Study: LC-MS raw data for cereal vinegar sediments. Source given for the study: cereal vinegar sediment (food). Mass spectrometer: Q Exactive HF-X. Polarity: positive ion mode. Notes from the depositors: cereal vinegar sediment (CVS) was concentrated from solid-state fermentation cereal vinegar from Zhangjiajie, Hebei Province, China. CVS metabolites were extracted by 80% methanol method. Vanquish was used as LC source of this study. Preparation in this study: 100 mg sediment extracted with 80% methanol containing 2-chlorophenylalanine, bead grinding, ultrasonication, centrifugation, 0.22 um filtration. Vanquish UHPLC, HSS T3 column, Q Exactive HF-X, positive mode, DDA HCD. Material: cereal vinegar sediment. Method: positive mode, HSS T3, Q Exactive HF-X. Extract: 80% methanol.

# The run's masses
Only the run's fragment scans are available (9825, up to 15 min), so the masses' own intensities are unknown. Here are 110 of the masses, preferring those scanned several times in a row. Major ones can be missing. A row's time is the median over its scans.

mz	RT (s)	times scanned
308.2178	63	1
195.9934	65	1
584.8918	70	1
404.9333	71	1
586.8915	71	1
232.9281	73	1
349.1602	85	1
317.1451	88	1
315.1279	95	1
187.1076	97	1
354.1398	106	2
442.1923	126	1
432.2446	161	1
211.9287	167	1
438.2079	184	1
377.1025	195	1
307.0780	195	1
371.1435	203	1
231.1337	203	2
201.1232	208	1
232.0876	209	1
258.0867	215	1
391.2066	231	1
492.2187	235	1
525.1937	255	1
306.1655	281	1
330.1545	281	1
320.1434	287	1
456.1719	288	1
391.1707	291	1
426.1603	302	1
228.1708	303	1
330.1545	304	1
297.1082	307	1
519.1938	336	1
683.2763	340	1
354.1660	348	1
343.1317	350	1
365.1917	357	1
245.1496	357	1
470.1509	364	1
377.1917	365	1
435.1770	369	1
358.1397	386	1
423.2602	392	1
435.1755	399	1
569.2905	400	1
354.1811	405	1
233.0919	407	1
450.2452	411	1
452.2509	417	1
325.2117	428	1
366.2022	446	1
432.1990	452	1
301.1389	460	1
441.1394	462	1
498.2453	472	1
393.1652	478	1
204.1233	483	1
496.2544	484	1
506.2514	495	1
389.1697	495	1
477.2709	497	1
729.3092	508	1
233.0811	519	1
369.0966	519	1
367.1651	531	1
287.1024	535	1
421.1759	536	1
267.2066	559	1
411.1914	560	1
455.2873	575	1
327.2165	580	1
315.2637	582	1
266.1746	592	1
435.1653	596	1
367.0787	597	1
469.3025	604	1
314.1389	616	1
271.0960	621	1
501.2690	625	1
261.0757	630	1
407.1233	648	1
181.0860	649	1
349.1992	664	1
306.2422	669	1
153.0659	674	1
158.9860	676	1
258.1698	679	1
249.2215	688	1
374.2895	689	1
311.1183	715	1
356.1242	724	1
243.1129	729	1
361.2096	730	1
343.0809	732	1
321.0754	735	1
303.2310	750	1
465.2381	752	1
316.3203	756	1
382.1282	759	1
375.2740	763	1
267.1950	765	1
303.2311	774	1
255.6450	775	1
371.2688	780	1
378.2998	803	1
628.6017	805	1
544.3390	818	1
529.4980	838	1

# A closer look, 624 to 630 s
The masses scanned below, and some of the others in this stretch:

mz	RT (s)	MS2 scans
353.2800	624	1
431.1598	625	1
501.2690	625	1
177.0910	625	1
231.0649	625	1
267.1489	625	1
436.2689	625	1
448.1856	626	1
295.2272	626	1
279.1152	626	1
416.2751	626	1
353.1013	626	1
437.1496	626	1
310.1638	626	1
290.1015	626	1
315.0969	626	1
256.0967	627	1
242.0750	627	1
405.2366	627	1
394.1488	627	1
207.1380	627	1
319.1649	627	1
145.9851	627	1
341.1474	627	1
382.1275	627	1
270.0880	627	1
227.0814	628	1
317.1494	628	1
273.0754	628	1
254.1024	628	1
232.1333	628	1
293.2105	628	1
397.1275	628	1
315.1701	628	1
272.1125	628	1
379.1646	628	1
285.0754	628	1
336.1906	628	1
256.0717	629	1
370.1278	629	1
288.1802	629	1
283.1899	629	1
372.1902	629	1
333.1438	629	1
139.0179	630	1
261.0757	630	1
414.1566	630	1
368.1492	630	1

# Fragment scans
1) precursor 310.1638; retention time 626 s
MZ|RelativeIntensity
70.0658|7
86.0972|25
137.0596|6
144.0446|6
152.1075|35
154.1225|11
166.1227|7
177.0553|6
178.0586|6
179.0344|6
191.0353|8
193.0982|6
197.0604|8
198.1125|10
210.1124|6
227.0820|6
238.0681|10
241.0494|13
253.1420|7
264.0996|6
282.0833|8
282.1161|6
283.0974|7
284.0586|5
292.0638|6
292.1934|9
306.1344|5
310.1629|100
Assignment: By mass alone: 152.1075 C9H14NO+, 86.0972 C5H12N+, 70.0658 C4H8N+.

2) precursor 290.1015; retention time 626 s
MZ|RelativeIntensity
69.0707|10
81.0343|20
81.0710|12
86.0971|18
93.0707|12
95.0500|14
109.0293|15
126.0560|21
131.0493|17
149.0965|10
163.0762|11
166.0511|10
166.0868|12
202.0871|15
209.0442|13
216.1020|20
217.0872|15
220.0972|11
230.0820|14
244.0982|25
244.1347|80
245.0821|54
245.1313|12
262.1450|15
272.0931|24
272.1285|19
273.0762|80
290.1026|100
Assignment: Composition C15H16NO5+; not identified further. Confidence 1.00.
Annotated peaks:
  69.0707 C5H9+
  81.0343 C5H5O+
  81.0710 C6H9+
  93.0707 C7H9+
  95.0500 C6H7O+
  109.0293 C6H5O2+
  126.0560 C6H8NO2+
  131.0493 C9H7O+
  149.0965 C10H13O+
  163.0762 C10H11O2+
  166.0511 C8H8NO3+
  166.0868 C9H12NO2+
  202.0871 C12H12NO2+ (C3H4O3 lost)
  216.1020 C13H14NO2+ (C2H2O3 lost)
  217.0872 C13H13O3+ (C2H3NO2 lost)
  220.0972 C12H14NO3+ (C3H2O2 lost)
  230.0820 C13H12NO3+ (C2H4O2 lost)
  244.0982 C14H14NO3+ (CH2O2 lost)
  245.0821 C14H13O4+ (CH3NO lost)
  272.0931 C15H14NO4+ (H2O lost)
  273.0762 C15H13O5+ (NH3 lost)
  290.1026 precursor

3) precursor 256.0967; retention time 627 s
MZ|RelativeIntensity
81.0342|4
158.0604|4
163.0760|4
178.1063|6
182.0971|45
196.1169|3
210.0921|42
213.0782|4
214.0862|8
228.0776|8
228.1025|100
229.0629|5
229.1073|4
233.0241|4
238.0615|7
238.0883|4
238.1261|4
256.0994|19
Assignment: Ion formula probably C15H14NO3+. Confidence 0.82.
Annotated peaks:
  81.0342 C5H5O+
  163.0760 C10H11O2+ (C5H3NO lost)
  182.0971 C13H12N+ (C2H2O3 lost)
  210.0921 C14H12NO+ (CH2O2 lost)
  228.1025 C14H14NO2+ (CO lost)
  238.0883 C15H12NO2+ (H2O lost)
  256.0994 precursor

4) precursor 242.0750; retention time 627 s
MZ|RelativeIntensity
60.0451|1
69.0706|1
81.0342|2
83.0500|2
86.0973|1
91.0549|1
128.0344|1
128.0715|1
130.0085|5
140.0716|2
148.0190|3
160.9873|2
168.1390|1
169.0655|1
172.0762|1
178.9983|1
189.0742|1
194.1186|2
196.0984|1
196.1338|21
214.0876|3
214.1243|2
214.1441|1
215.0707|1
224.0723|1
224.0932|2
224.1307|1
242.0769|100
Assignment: By mass alone: 128.0344 C5H6NO3+.

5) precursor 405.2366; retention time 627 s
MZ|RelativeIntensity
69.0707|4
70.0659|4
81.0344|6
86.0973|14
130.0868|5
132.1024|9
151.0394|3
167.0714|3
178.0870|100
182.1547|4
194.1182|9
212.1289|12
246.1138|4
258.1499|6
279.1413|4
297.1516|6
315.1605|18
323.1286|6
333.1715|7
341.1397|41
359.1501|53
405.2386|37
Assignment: By mass alone: 132.1024 C6H14NO2+, 86.0973 C5H12N+, 81.0344 C5H5O+.

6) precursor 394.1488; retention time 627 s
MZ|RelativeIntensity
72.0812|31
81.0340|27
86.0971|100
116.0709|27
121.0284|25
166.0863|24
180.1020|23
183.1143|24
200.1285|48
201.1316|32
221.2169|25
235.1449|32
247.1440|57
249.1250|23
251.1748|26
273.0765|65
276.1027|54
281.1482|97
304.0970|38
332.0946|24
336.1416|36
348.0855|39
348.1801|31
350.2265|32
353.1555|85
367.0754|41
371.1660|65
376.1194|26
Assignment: Ion formula probably C19H24NO8+. Another ion of the same compound would help confirm this.

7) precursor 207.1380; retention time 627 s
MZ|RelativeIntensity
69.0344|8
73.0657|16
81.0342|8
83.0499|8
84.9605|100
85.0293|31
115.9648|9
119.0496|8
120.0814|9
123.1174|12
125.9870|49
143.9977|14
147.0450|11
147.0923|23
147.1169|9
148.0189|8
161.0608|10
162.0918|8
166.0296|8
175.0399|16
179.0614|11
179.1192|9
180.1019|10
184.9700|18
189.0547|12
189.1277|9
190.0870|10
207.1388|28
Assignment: Ion formula probably C13H19O2+. Much of the strong signal is not assigned to this ion.

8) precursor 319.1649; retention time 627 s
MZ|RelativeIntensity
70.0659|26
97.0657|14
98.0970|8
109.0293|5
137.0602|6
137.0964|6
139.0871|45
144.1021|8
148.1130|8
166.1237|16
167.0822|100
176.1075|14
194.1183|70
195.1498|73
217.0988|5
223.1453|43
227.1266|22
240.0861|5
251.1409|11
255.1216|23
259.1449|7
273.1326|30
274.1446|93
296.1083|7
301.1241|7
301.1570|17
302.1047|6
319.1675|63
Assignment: Ion C17H23N2O4+, likely [M+H]+ of C17H22N2O4; structure open. Confidence 0.89.
Annotated peaks:
  70.0659 C4H8N+
  97.0657 C6H9O+
  98.0970 C6H12N+
  109.0293 C6H5O2+
  137.0602 C8H9O2+
  137.0964 C9H13O+
  139.0871 C7H11N2O+
  144.1021 C7H14NO2+
  148.1130 C10H14N+
  166.1237 C10H16NO+
  167.0822 C8H11N2O2+
  176.1075 C11H14NO+
  194.1183 C11H16NO2+
  195.1498 C11H19N2O+
  217.0988 C12H13N2O2+
  223.1453 C12H19N2O2+ (C5H4O2 lost)
  251.1409 C13H19N2O3+ (C4H4O lost)
  259.1449 C15H19N2O2+ (C2H4O2 lost)
  274.1446 C16H20NO3+ (CH3NO lost)
  301.1570 C17H21N2O3+ (H2O lost)
  319.1675 precursor

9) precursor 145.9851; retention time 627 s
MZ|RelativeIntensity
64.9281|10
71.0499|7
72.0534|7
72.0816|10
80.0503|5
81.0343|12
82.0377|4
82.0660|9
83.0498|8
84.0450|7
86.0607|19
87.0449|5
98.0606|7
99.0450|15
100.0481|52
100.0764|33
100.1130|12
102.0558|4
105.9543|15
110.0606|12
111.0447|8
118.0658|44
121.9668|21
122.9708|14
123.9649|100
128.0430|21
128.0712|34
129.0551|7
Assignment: Unknown.

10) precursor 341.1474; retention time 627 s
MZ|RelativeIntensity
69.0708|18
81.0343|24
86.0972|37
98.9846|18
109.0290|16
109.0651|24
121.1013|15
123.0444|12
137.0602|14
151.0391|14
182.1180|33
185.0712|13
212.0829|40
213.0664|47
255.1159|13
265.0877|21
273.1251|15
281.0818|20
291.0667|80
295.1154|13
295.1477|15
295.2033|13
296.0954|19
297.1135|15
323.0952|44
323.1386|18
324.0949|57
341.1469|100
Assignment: Ion formula probably C17H22N2NaO4+. Another ion of the same compound would help confirm this.

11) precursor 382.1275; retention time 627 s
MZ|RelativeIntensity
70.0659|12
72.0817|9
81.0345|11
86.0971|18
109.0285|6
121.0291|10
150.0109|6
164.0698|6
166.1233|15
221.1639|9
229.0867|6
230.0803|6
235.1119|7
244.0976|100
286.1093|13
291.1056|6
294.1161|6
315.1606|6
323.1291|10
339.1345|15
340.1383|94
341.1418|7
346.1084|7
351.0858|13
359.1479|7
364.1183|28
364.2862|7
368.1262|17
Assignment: Losses from the precursor: H2O to 364.1183, CH5N to 351.0858. By mass alone: 166.1233 C10H16NO+, 86.0971 C5H12N+, 81.0345 C5H5O+, 72.0817 C4H10N+, 70.0659 C4H8N+.

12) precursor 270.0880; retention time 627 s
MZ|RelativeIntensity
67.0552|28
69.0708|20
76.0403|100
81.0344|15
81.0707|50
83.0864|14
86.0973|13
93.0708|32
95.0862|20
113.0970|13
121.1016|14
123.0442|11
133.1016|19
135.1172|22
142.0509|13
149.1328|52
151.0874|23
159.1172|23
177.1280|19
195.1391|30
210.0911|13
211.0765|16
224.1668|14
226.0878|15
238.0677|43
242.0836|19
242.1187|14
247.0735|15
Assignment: By mass alone: 159.1172 C12H15+, 149.1328 C11H17+, 135.1172 C10H15+, 133.1016 C10H13+, 121.1016 C9H13+, 113.0970 C7H13O+, 95.0862 C7H11+, 93.0708 C7H9+, 86.0973 C5H12N+, 83.0864 C6H11+, 81.0707 C6H9+, 81.0344 C5H5O+, 76.0403 C2H6NO2+, 69.0708 C5H9+.

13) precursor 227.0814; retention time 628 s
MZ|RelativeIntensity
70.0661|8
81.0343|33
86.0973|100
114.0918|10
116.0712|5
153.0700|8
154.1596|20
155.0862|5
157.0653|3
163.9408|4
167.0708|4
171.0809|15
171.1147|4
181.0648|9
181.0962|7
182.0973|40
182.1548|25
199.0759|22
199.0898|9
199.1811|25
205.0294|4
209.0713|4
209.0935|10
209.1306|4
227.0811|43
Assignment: Ion formula probably C13H11N2O2+. The call may need more than this one scan. Much of the strong signal is not assigned to this ion.

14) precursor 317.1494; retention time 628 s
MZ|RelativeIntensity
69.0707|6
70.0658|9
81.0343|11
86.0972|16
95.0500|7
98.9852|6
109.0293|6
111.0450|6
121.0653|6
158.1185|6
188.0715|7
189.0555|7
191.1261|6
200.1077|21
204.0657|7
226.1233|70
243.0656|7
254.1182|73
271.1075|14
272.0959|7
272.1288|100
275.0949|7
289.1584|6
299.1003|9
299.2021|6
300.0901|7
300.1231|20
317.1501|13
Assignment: Ion C17H21N2O4+, likely [M+H]+ of C17H20N2O4; structure open. Confidence 0.82.
Annotated peaks:
  69.0707 C5H9+
  70.0658 C4H8N+
  81.0343 C5H5O+
  86.0972 C5H12N+
  95.0500 C6H7O+
  109.0293 C6H5O2+
  111.0450 C6H7O2+
  121.0653 C8H9O+
  158.1185 C8H16NO2+
  188.0715 C11H10NO2+
  189.0555 C11H9O3+
  200.1077 C13H14NO+
  204.0657 C11H10NO3+
  226.1233 C15H16NO+ (C2H5NO3 lost)
  243.0656 C14H11O4+ (C3H10N2 lost)
  254.1182 C16H16NO2+ (CH5NO2 lost)
  272.1288 C16H18NO3+ (CH3NO lost)
  317.1501 precursor

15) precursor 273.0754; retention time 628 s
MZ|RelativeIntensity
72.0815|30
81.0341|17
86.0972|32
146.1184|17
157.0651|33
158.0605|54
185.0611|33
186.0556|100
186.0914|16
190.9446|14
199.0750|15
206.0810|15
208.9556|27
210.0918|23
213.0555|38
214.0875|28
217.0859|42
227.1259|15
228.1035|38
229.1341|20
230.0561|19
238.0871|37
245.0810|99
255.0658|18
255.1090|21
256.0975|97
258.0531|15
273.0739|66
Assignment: Losses from the precursor: H2O to 255.0658, CO to 245.0810, C2H4O2 to 213.0555, C2H2O3 to 199.0750. By mass alone: 86.0972 C5H12N+, 81.0341 C5H5O+, 72.0815 C4H10N+.

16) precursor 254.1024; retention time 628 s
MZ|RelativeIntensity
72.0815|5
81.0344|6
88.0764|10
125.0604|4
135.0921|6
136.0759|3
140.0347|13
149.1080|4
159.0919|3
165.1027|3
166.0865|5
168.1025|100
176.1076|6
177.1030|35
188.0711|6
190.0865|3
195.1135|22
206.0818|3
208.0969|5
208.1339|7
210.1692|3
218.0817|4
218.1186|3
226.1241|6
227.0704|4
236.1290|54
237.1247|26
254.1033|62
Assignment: Composition C12H16NO5+; not identified further. Another ion of the same compound would help confirm this.

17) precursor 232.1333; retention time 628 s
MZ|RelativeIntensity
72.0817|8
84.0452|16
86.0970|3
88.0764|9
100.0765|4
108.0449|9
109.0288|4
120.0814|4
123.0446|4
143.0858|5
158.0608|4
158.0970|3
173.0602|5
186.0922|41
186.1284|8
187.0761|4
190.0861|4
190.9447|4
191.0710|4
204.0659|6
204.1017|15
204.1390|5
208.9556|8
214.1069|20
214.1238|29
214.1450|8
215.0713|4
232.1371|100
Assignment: Losses from the precursor: H2O to 214.1238, CH2O2 to 186.1284, C2H6O to 186.0922, C3H9N to 173.0602. By mass alone: 158.0970 C11H12N+, 143.0858 C11H11+, 123.0446 C7H7O2+, 120.0814 C8H10N+, 109.0288 C6H5O2+, 108.0449 C6H6NO+, 100.0765 C5H10NO+, 88.0764 C4H10NO+, 86.0970 C5H12N+, 84.0452 C4H6NO+, 72.0817 C4H10N+.

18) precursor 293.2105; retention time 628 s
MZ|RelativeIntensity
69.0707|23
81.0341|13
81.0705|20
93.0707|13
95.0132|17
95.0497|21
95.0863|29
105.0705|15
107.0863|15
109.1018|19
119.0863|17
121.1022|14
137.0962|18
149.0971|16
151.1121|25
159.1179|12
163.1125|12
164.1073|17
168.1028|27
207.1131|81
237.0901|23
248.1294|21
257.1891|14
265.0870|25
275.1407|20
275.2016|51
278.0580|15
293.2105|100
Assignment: Losses from the precursor: H2O to 275.2016. By mass alone: 163.1125 C11H15O+, 159.1179 C12H15+, 151.1121 C10H15O+, 149.0971 C10H13O+, 121.1022 C9H13+, 119.0863 C9H11+, 109.1018 C8H13+, 107.0863 C8H11+, 105.0705 C8H9+, 95.0863 C7H11+, 95.0497 C6H7O+, 95.0132 C5H3O2+, 93.0707 C7H9+, 81.0705 C6H9+, 81.0341 C5H5O+, 69.0707 C5H9+.

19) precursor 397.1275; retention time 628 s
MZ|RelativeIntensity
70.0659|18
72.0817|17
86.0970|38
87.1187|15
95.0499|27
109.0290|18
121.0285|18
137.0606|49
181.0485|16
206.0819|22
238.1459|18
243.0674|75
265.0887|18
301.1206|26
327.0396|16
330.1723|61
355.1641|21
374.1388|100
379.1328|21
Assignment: By mass alone: 137.0606 C8H9O2+, 109.0290 C6H5O2+, 95.0499 C6H7O+, 86.0970 C5H12N+, 72.0817 C4H10N+, 70.0659 C4H8N+.

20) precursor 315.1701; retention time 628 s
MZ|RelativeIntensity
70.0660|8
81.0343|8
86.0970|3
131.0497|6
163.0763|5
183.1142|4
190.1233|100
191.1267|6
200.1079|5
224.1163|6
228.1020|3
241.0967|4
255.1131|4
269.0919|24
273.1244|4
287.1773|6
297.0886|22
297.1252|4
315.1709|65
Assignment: Composition C18H23N2O3+; not identified further. Confidence 0.97.
Annotated peaks:
  70.0660 C4H8N+
  81.0343 C5H5O+
  131.0497 C9H7O+
  163.0763 C10H11O2+
  190.1233 C12H16NO+
  200.1079 C13H14NO+
  255.1131 C15H15N2O2+ (C3H8O lost)
  273.1244 C15H17N2O3+ (C3H6 lost)
  287.1773 C17H23N2O2+ (CO lost)
  315.1709 precursor

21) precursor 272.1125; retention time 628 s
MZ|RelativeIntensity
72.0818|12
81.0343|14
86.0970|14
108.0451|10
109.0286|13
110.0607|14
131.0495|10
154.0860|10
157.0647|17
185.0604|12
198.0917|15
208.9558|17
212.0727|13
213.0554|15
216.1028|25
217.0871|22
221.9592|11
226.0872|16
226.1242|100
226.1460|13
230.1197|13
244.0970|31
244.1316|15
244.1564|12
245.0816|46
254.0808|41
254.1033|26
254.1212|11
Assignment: Losses from the precursor: H2O to 254.1033, C6H10O5 to 110.0607. By mass alone: 110.0607 C6H8NO+, 109.0286 C6H5O2+, 108.0451 C6H6NO+, 86.0970 C5H12N+, 81.0343 C5H5O+.

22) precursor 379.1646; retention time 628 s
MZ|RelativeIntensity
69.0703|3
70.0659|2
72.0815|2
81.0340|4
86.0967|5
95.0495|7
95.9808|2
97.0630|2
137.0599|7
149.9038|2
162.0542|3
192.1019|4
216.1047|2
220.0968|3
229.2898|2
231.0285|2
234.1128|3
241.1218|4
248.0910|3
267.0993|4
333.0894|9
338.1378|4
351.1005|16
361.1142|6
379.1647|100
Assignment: By mass alone: 95.0495 C6H7O+, 86.0967 C5H12N+, 81.0340 C5H5O+, 72.0815 C4H10N+, 70.0659 C4H8N+, 69.0703 C5H9+.

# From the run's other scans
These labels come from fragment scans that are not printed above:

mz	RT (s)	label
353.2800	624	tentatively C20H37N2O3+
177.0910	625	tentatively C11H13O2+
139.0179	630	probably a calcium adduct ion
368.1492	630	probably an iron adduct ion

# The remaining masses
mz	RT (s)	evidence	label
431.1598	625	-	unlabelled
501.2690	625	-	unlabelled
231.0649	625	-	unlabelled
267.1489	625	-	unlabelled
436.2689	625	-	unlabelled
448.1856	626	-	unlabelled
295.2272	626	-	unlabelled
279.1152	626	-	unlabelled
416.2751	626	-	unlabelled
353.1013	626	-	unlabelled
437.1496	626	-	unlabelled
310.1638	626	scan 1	unlabelled
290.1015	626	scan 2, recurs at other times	C15H16NO5+ (perhaps background, or a peak's tail)
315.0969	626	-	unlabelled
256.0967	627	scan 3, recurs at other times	tentatively C15H14NO3+ (perhaps background, or a peak's tail)
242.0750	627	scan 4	unlabelled
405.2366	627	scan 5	unlabelled
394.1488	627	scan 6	tentatively C19H24NO8+
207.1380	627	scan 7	tentatively C13H19O2+ (the spectrum may be mixed)
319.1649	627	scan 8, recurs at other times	probably C17H22N2O4 [M+H]+ (perhaps background, or a peak's tail)
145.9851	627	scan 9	unlabelled
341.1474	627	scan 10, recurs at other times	tentatively C17H22N2NaO4+ (perhaps background, or a peak's tail)
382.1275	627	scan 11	unlabelled
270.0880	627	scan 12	unlabelled
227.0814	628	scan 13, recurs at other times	tentatively C13H11N2O2+ (the spectrum may be mixed) (perhaps background, or a peak's tail)
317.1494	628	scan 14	probably C17H20N2O4 [M+H]+
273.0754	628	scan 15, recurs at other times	unlabelled (perhaps background, or a peak's tail)
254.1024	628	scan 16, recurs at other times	probably C12H16NO5+ (perhaps background, or a peak's tail)
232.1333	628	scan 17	unlabelled
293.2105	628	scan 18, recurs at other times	unlabelled (perhaps background, or a peak's tail)
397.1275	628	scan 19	unlabelled
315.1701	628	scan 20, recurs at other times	C18H23N2O3+ (perhaps background, or a peak's tail)
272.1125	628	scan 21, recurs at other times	unlabelled (perhaps background, or a peak's tail)
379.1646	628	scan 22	unlabelled
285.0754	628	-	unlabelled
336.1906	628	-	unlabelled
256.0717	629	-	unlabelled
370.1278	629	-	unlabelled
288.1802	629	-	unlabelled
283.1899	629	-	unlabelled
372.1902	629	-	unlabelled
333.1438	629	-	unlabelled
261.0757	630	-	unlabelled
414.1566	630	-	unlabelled